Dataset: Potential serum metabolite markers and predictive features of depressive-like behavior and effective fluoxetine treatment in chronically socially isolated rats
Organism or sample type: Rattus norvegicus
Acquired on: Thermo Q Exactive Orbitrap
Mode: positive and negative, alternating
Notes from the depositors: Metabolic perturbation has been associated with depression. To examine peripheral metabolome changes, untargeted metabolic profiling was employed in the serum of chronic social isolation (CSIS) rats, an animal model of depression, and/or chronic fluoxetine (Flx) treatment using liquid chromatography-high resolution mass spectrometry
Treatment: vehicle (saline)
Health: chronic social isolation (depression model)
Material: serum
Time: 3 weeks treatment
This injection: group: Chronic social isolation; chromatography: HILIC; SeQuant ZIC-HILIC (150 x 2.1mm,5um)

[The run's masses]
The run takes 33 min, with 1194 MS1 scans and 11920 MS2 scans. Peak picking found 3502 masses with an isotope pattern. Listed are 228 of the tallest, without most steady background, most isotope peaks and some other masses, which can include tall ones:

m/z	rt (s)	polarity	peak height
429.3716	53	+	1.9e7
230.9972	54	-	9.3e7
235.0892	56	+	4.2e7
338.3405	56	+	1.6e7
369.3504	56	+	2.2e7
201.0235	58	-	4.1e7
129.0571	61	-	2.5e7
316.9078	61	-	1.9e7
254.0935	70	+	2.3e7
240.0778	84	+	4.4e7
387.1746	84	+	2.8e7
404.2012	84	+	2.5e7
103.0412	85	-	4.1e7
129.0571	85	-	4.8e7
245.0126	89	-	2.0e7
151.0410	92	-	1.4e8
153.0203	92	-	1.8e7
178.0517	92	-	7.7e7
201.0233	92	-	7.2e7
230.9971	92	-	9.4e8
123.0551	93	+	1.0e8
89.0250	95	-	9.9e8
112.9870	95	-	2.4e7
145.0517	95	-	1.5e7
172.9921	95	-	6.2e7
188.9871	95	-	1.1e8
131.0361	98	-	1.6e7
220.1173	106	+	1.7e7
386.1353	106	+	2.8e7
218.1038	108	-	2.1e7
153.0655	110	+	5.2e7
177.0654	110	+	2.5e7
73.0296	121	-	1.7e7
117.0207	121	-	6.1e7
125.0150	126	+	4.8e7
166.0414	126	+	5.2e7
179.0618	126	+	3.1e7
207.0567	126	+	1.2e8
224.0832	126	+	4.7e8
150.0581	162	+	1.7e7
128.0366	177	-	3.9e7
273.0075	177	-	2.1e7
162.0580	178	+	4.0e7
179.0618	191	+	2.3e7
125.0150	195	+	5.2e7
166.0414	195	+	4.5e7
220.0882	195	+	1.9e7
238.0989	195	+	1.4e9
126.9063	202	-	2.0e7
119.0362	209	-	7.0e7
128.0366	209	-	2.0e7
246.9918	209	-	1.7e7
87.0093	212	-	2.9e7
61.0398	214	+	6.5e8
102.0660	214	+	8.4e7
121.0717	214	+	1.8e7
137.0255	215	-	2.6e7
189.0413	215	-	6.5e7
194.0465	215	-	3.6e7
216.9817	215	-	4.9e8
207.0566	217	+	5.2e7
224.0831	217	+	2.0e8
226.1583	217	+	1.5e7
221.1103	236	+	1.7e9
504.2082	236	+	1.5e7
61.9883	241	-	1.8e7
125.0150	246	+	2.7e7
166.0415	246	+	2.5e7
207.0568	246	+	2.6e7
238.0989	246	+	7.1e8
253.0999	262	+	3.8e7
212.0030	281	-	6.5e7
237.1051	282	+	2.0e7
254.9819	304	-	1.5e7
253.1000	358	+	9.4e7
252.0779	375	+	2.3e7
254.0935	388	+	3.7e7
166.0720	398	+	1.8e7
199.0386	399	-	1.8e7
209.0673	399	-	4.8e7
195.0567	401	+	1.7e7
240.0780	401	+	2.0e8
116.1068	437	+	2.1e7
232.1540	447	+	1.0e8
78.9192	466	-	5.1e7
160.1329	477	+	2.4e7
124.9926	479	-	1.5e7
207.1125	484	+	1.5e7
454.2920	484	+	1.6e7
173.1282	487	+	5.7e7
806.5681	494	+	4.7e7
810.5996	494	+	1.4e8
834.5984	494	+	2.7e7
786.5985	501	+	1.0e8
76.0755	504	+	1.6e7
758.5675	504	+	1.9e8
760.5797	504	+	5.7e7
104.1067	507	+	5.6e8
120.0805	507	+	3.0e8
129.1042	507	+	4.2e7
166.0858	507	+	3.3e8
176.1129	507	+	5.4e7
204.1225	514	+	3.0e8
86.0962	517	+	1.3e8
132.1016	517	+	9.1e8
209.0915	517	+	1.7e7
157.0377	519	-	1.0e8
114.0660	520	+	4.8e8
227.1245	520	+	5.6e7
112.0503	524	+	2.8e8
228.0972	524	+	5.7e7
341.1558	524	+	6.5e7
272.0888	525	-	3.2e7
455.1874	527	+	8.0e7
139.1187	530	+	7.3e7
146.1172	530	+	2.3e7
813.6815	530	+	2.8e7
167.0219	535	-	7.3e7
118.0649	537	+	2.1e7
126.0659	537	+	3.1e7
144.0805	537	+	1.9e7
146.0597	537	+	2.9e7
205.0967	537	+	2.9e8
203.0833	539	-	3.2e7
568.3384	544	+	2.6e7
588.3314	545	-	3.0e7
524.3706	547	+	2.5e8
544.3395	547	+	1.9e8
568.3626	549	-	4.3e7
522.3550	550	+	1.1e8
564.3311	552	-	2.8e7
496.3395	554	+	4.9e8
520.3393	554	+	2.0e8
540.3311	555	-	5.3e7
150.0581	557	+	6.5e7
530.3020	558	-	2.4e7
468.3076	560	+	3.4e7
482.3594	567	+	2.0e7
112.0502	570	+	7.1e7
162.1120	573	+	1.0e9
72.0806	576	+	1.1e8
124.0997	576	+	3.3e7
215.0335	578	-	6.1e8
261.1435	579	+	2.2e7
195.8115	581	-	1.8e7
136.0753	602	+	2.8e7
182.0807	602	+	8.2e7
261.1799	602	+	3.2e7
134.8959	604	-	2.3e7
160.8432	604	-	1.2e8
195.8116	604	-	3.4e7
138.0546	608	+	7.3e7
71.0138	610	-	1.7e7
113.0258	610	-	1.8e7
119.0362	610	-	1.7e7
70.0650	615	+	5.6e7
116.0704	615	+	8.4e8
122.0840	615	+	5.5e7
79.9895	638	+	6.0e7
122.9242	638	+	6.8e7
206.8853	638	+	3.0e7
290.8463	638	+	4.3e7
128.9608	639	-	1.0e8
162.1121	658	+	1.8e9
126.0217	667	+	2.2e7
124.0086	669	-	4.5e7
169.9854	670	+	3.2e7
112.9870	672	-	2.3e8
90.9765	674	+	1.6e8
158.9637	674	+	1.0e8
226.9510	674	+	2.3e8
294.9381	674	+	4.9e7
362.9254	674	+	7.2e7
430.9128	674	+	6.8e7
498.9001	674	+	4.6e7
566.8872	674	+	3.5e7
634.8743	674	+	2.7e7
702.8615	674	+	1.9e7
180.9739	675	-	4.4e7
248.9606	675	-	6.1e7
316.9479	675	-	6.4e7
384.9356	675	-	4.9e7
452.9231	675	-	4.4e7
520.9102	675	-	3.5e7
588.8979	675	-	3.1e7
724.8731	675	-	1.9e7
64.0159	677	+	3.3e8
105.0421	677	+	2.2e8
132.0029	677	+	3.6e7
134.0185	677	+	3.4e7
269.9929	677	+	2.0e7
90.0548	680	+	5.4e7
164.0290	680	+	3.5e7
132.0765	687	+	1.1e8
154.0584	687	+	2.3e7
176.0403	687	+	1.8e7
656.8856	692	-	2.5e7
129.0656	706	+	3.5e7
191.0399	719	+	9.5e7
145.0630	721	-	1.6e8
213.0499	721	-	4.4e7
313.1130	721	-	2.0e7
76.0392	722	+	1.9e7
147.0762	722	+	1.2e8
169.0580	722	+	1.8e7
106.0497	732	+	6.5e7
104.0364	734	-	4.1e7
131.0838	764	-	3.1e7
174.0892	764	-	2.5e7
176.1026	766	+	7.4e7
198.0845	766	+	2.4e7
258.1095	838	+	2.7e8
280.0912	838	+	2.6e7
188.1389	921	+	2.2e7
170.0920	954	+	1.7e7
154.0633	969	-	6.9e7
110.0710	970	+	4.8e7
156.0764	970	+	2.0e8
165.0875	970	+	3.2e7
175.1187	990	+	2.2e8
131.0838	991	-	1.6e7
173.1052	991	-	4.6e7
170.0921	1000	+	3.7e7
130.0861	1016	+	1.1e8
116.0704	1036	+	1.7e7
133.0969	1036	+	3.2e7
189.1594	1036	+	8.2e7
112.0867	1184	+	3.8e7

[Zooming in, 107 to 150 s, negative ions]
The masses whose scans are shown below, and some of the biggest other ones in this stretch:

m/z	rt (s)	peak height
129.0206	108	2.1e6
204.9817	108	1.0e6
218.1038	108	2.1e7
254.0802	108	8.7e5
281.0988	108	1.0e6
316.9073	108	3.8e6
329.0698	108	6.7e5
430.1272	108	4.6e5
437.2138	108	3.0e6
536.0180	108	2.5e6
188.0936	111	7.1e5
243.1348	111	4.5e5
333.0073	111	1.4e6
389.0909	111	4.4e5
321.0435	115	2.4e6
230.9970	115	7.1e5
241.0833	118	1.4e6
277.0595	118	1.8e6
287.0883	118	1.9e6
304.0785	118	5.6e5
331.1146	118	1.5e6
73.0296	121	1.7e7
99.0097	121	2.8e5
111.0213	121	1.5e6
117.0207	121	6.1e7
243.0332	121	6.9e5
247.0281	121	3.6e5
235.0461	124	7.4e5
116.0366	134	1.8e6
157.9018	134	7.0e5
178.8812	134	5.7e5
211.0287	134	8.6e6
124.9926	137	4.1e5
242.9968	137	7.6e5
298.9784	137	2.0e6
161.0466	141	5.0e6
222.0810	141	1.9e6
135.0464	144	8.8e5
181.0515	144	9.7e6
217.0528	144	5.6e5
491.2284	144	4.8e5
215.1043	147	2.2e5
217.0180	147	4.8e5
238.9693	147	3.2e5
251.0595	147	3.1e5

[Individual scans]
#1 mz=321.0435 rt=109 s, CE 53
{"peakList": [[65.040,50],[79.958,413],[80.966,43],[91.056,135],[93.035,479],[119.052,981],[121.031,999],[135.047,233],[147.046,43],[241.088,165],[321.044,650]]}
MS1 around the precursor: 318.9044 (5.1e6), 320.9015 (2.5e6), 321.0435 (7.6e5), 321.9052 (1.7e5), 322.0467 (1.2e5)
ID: Composition C15H13O6S-; not identified further. The spectrum may be mixed.

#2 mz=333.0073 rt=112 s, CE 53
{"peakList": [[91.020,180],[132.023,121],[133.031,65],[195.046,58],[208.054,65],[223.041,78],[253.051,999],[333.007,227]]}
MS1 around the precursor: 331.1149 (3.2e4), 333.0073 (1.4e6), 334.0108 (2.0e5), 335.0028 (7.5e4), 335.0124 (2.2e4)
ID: Ion C15H9O7S-, likely [M-H]- of C15H10O7S; structure open.
Possible structures for C15H10O7S [M-H]- (probability):
0.05 [3-(4-hydroxyphenyl)-4-oxochromen-7-yl] hydrogen sulfate, O=c1c(-c2ccc(O)cc2)coc2cc(OS(=O)(=O)O)ccc12
0.05 Daidzein 4'-sulfate, O=c1c(-c2ccc(OS(=O)(=O)O)cc2)coc2cc(O)ccc12
0.90 something else
Fragment ions:
133.031 = C8H5O2-
195.046 = C13H7O2-
253.051 = C15H9O4- (SO3 lost)
333.007 = C15H9O7S- (precursor)

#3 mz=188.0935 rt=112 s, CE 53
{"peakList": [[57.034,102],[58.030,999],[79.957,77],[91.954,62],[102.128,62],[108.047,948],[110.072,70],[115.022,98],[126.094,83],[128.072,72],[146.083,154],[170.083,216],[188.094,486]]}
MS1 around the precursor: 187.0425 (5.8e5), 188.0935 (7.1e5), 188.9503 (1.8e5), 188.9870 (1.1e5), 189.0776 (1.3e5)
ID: Ion C8H14NO4-, likely [M-H]- of C8H15NO4; structure open. Class: Carboxylic acids and derivatives.
Fragment ions:
57.034 = C3H5O-
58.030 = C2H4NO-
108.047 = C6H6NO-
128.072 = C6H10NO2- (C2H4O2 lost)
146.083 = C6H12NO3- (C2H2O lost)
170.083 = C8H12NO3- (H2O lost)
188.094 = C8H14NO4- (precursor)

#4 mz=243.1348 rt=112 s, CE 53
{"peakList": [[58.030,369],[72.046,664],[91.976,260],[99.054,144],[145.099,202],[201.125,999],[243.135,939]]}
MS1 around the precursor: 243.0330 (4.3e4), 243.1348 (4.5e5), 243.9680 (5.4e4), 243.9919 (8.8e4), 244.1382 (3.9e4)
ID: Ion C11H19N2O4-, likely [M-H]- of C11H20N2O4; structure open. Class: Carboxylic acids and derivatives.
Fragment ions:
58.030 = C2H4NO-
72.046 = C3H6NO-
145.099 = C6H13N2O2- (C5H6O2 lost)
201.125 = C9H17N2O3- (C2H2O lost)
243.135 = C11H19N2O4- (precursor)

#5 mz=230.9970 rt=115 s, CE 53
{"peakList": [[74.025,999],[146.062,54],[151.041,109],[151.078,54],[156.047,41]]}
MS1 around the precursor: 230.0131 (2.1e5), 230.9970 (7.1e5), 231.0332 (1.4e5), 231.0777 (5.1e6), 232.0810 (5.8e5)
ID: Best ion formula, uncertain: C8H7O6S-. Much of the strong signal is not assigned to this ion. The spectrum may be mixed.

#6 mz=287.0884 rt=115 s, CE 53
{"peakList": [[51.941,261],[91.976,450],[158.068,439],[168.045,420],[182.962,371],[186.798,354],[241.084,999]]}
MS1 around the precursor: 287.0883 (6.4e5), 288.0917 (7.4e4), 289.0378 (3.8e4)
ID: Best ion formula, uncertain: C11H15N2O7-. This scan alone may not settle the call.

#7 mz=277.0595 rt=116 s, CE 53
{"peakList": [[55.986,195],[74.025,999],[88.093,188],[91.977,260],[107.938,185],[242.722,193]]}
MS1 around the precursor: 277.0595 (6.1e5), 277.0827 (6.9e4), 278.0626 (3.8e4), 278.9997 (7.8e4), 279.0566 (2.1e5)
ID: Comes out with scan 6, and together they fit one molecule, C10H14N2O5, as [M+HCOO]- there and [M+Cl]- here. Without that clue: Best ion formula, uncertain: C7H17O9S-. This scan alone may not settle the call. Much of the strong signal is not assigned to this ion.

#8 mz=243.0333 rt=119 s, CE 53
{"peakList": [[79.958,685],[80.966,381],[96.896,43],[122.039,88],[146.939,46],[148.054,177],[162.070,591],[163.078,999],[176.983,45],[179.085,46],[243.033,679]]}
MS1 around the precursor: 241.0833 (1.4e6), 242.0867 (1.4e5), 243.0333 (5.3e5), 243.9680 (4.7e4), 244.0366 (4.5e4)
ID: Composition C10H11O5S-; not identified further.
Fragment ions:
80.966 = HO3S-
162.070 = C10H10O2-•
163.078 = C10H11O2- (SO3 lost)
243.033 = C10H11O5S- (precursor)

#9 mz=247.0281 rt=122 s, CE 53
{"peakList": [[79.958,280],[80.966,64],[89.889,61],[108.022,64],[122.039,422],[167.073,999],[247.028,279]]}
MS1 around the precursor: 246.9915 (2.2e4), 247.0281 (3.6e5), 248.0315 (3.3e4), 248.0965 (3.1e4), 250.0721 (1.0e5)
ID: Composition C9H11O6S-; not identified further. Class: Organic sulfuric acids and derivatives.
Fragment ions:
80.966 = HO3S-
167.073 = C9H11O3- (SO3 lost)
247.028 = C9H11O6S- (precursor)

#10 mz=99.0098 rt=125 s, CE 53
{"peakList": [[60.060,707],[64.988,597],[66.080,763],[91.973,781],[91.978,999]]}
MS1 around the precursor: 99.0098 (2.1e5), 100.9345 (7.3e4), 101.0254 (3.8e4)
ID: Likely inorganic or metal-containing ion.

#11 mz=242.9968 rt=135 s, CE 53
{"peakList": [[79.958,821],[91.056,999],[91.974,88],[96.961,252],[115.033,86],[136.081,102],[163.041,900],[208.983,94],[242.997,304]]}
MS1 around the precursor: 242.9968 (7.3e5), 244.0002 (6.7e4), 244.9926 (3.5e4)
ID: Ion C9H7O6S-, likely [M-H]- of C9H8O6S; structure open.
Possible structures for C9H8O6S [M-H]- (probability):
0.28 3-phenyl-2-sulfooxyprop-2-enoic acid, O=C(O)C(=Cc1ccccc1)OS(=O)(=O)O
0.06 2-oxo-3-phenyl-3-sulfopropanoic acid, O=C(O)C(=O)C(c1ccccc1)S(=O)(=O)O
0.04 O=C(O)C(=O)Cc1ccc(S(=O)(=O)O)cc1 (in silico)
0.62 something else
Fragment ions:
91.056 = C7H7-
96.961 = HO4S-
163.041 = C9H7O3- (SO3 lost)
242.997 = C9H7O6S- (precursor)

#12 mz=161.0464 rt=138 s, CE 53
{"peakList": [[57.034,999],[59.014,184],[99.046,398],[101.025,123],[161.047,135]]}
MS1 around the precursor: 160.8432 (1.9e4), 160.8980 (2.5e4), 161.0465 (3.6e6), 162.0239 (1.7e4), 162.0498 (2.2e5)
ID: Composition C6H9O5-; not identified further.
Fragment ions:
57.034 = C3H5O-
59.014 = C2H3O2-
99.046 = C5H7O2- (CH2O3 lost)
101.025 = C4H5O3- (C2H4O2 lost)
161.047 = C6H9O5- (precursor)

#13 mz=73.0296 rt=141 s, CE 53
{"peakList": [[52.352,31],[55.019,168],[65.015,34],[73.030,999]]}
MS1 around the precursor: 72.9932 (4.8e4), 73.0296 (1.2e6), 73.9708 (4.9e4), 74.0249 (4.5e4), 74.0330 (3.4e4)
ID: Best ion formula, uncertain: C3H5O2-. This scan alone may not settle the call.
Possible structures for C3H6O2 [M-H]- (probability):
0.30 propionate, CCC(=O)O
0.06 Hydroxyacetone, CC(=O)CO
0.03 Lactaldehyde, CC(O)C=O
0.61 something else
Fragment ions:
55.019 = C3H3O- (H2O lost)
73.030 = C3H5O2- (precursor)

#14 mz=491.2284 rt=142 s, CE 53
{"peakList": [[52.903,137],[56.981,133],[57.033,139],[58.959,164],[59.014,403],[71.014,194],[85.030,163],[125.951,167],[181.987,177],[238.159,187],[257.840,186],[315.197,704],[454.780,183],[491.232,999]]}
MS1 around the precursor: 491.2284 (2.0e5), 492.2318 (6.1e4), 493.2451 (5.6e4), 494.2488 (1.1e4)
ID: Best ion formula, uncertain: C26H35O9-.
Fragment ions:
59.014 = C2H3O2-
71.014 = C3H3O2-
85.030 = C4H5O2-
238.159 = C14H22O3-•
315.197 = C20H27O3-
491.232 = C26H35O9- (precursor)

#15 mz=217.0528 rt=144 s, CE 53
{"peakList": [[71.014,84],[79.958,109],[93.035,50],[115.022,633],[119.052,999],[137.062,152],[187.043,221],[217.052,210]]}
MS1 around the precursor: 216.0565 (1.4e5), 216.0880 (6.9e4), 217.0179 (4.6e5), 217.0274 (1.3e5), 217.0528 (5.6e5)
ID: Unassigned. The spectrum may be mixed.

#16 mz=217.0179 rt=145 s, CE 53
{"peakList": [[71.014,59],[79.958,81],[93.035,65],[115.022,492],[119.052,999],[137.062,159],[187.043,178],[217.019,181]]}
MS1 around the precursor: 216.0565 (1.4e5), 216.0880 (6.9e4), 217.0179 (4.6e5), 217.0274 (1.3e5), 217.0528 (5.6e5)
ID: Ion C8H9O5S-, likely [M-H]- of C8H10O5S; structure open. The spectrum may be mixed.

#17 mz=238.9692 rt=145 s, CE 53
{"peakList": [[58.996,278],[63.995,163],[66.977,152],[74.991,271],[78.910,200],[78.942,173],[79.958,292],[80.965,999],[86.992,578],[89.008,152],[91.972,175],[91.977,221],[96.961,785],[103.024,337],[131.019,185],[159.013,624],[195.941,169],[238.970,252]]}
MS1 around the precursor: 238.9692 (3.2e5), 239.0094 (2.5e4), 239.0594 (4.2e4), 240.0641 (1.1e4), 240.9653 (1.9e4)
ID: Ion C6H7O6S2-, likely [M-H]- of C6H8O6S2; structure open. This scan alone may not settle the call.
Fragment ions:
58.996 = C2H3S-
63.995 = C4O-•
74.991 = C2H3OS-
80.965 = HO3S-
86.992 = C3H3OS-
89.008 = C3H5OS-
96.961 = HO4S-
159.013 = C6H7O3S- (SO3 lost)
238.970 = C6H7O6S2- (precursor)

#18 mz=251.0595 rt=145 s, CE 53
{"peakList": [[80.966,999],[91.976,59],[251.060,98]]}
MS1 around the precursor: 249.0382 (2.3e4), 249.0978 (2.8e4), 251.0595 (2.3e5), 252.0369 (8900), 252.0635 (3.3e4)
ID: Ion C9H15O6S-, likely [M-H]- of C9H16O6S; structure open. This scan alone may not settle the call.
Fragment ions:
80.966 = HO3S-
251.060 = C9H15O6S- (precursor)

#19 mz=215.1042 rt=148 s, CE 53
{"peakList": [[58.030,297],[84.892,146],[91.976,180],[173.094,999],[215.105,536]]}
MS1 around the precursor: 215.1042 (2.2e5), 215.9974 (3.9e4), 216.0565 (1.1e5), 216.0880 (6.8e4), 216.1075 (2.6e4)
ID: Ion C9H15N2O4-, likely [M-H]- of C9H16N2O4; structure open.
Possible structures for C9H16N2O4 [M-H]- (probability):
0.14 2,5-Bis(acetylamino)pentanoic acid, CC(=O)NCCCC(NC(C)=O)C(=O)O
0.86 something else
Fragment ions:
58.030 = C2H4NO-
173.094 = C7H13N2O3- (C2H2O lost)
215.105 = C9H15N2O4- (precursor)

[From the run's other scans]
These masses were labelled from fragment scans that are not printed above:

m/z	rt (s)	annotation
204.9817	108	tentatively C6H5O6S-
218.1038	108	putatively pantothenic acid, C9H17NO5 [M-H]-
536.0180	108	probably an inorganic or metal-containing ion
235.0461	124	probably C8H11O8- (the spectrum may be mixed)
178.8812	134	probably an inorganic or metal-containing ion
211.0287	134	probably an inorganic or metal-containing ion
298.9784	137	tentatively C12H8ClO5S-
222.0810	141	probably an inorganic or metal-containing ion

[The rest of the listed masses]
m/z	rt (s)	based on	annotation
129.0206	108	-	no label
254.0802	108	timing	probably [M+Cl]- of the molecule that gives 218.1038 (putatively pantothenic acid)
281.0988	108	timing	probably [M+NO3]- of the molecule that gives 218.1038 (putatively pantothenic acid)
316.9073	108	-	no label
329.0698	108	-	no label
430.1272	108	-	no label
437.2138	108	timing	probably [2M-H]- of the molecule that gives 218.1038 (putatively pantothenic acid)
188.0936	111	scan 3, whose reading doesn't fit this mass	no label
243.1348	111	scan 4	probably C11H20N2O4 [M-H]-
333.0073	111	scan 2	probably C15H10O7S [M-H]-
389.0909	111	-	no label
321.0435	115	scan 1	probably C15H13O6S- (the spectrum may be mixed)
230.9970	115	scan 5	tentatively C8H7O6S- (the spectrum may be mixed)
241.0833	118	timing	probably [M-H]- of the molecule that gives 287.0883 (tentatively C10H14N2O5)
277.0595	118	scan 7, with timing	tentatively C7H17O9S- (the spectrum may be mixed), though it may just be [M+Cl]- of the molecule that gives 287.0883 (tentatively C10H14N2O5)
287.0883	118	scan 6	tentatively C11H15N2O7-, which with 241.0833 and 304.0785 fits [M+HCOO]- of C10H14N2O5
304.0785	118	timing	probably [M+NO3]- of the molecule that gives 287.0883 (tentatively C10H14N2O5)
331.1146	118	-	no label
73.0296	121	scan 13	tentatively C3H5O2-
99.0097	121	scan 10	probably an inorganic or metal-containing ion
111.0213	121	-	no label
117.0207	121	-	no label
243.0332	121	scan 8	C10H11O5S-
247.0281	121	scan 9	C9H11O6S-
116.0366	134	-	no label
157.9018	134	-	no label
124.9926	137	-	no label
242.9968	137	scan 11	probably C9H8O6S [M-H]-
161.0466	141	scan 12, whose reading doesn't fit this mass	no label
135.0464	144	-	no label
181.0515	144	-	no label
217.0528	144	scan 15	no label
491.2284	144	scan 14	tentatively C26H35O9-
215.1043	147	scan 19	probably C9H16N2O4 [M-H]-
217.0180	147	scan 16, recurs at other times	probably C8H10O5S [M-H]- (the spectrum may be mixed) (perhaps background, or a peak's tail)
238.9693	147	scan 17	probably C6H8O6S2 [M-H]-
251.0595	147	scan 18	probably C9H16O6S [M-H]-

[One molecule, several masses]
- At 108 s, 4 masses probably come from one molecule, putatively pantothenic acid (C9H17NO5): 218.1038 [M-H]-, 254.0802 [M+Cl]-, 281.0988 [M+NO3]- and 437.2138 [2M-H]-.
- At 118 s, 3 masses probably come from one molecule, C10H14N2O5: 287.0883 [M+HCOO]-, 241.0833 [M-H]- and 304.0785 [M+NO3]-.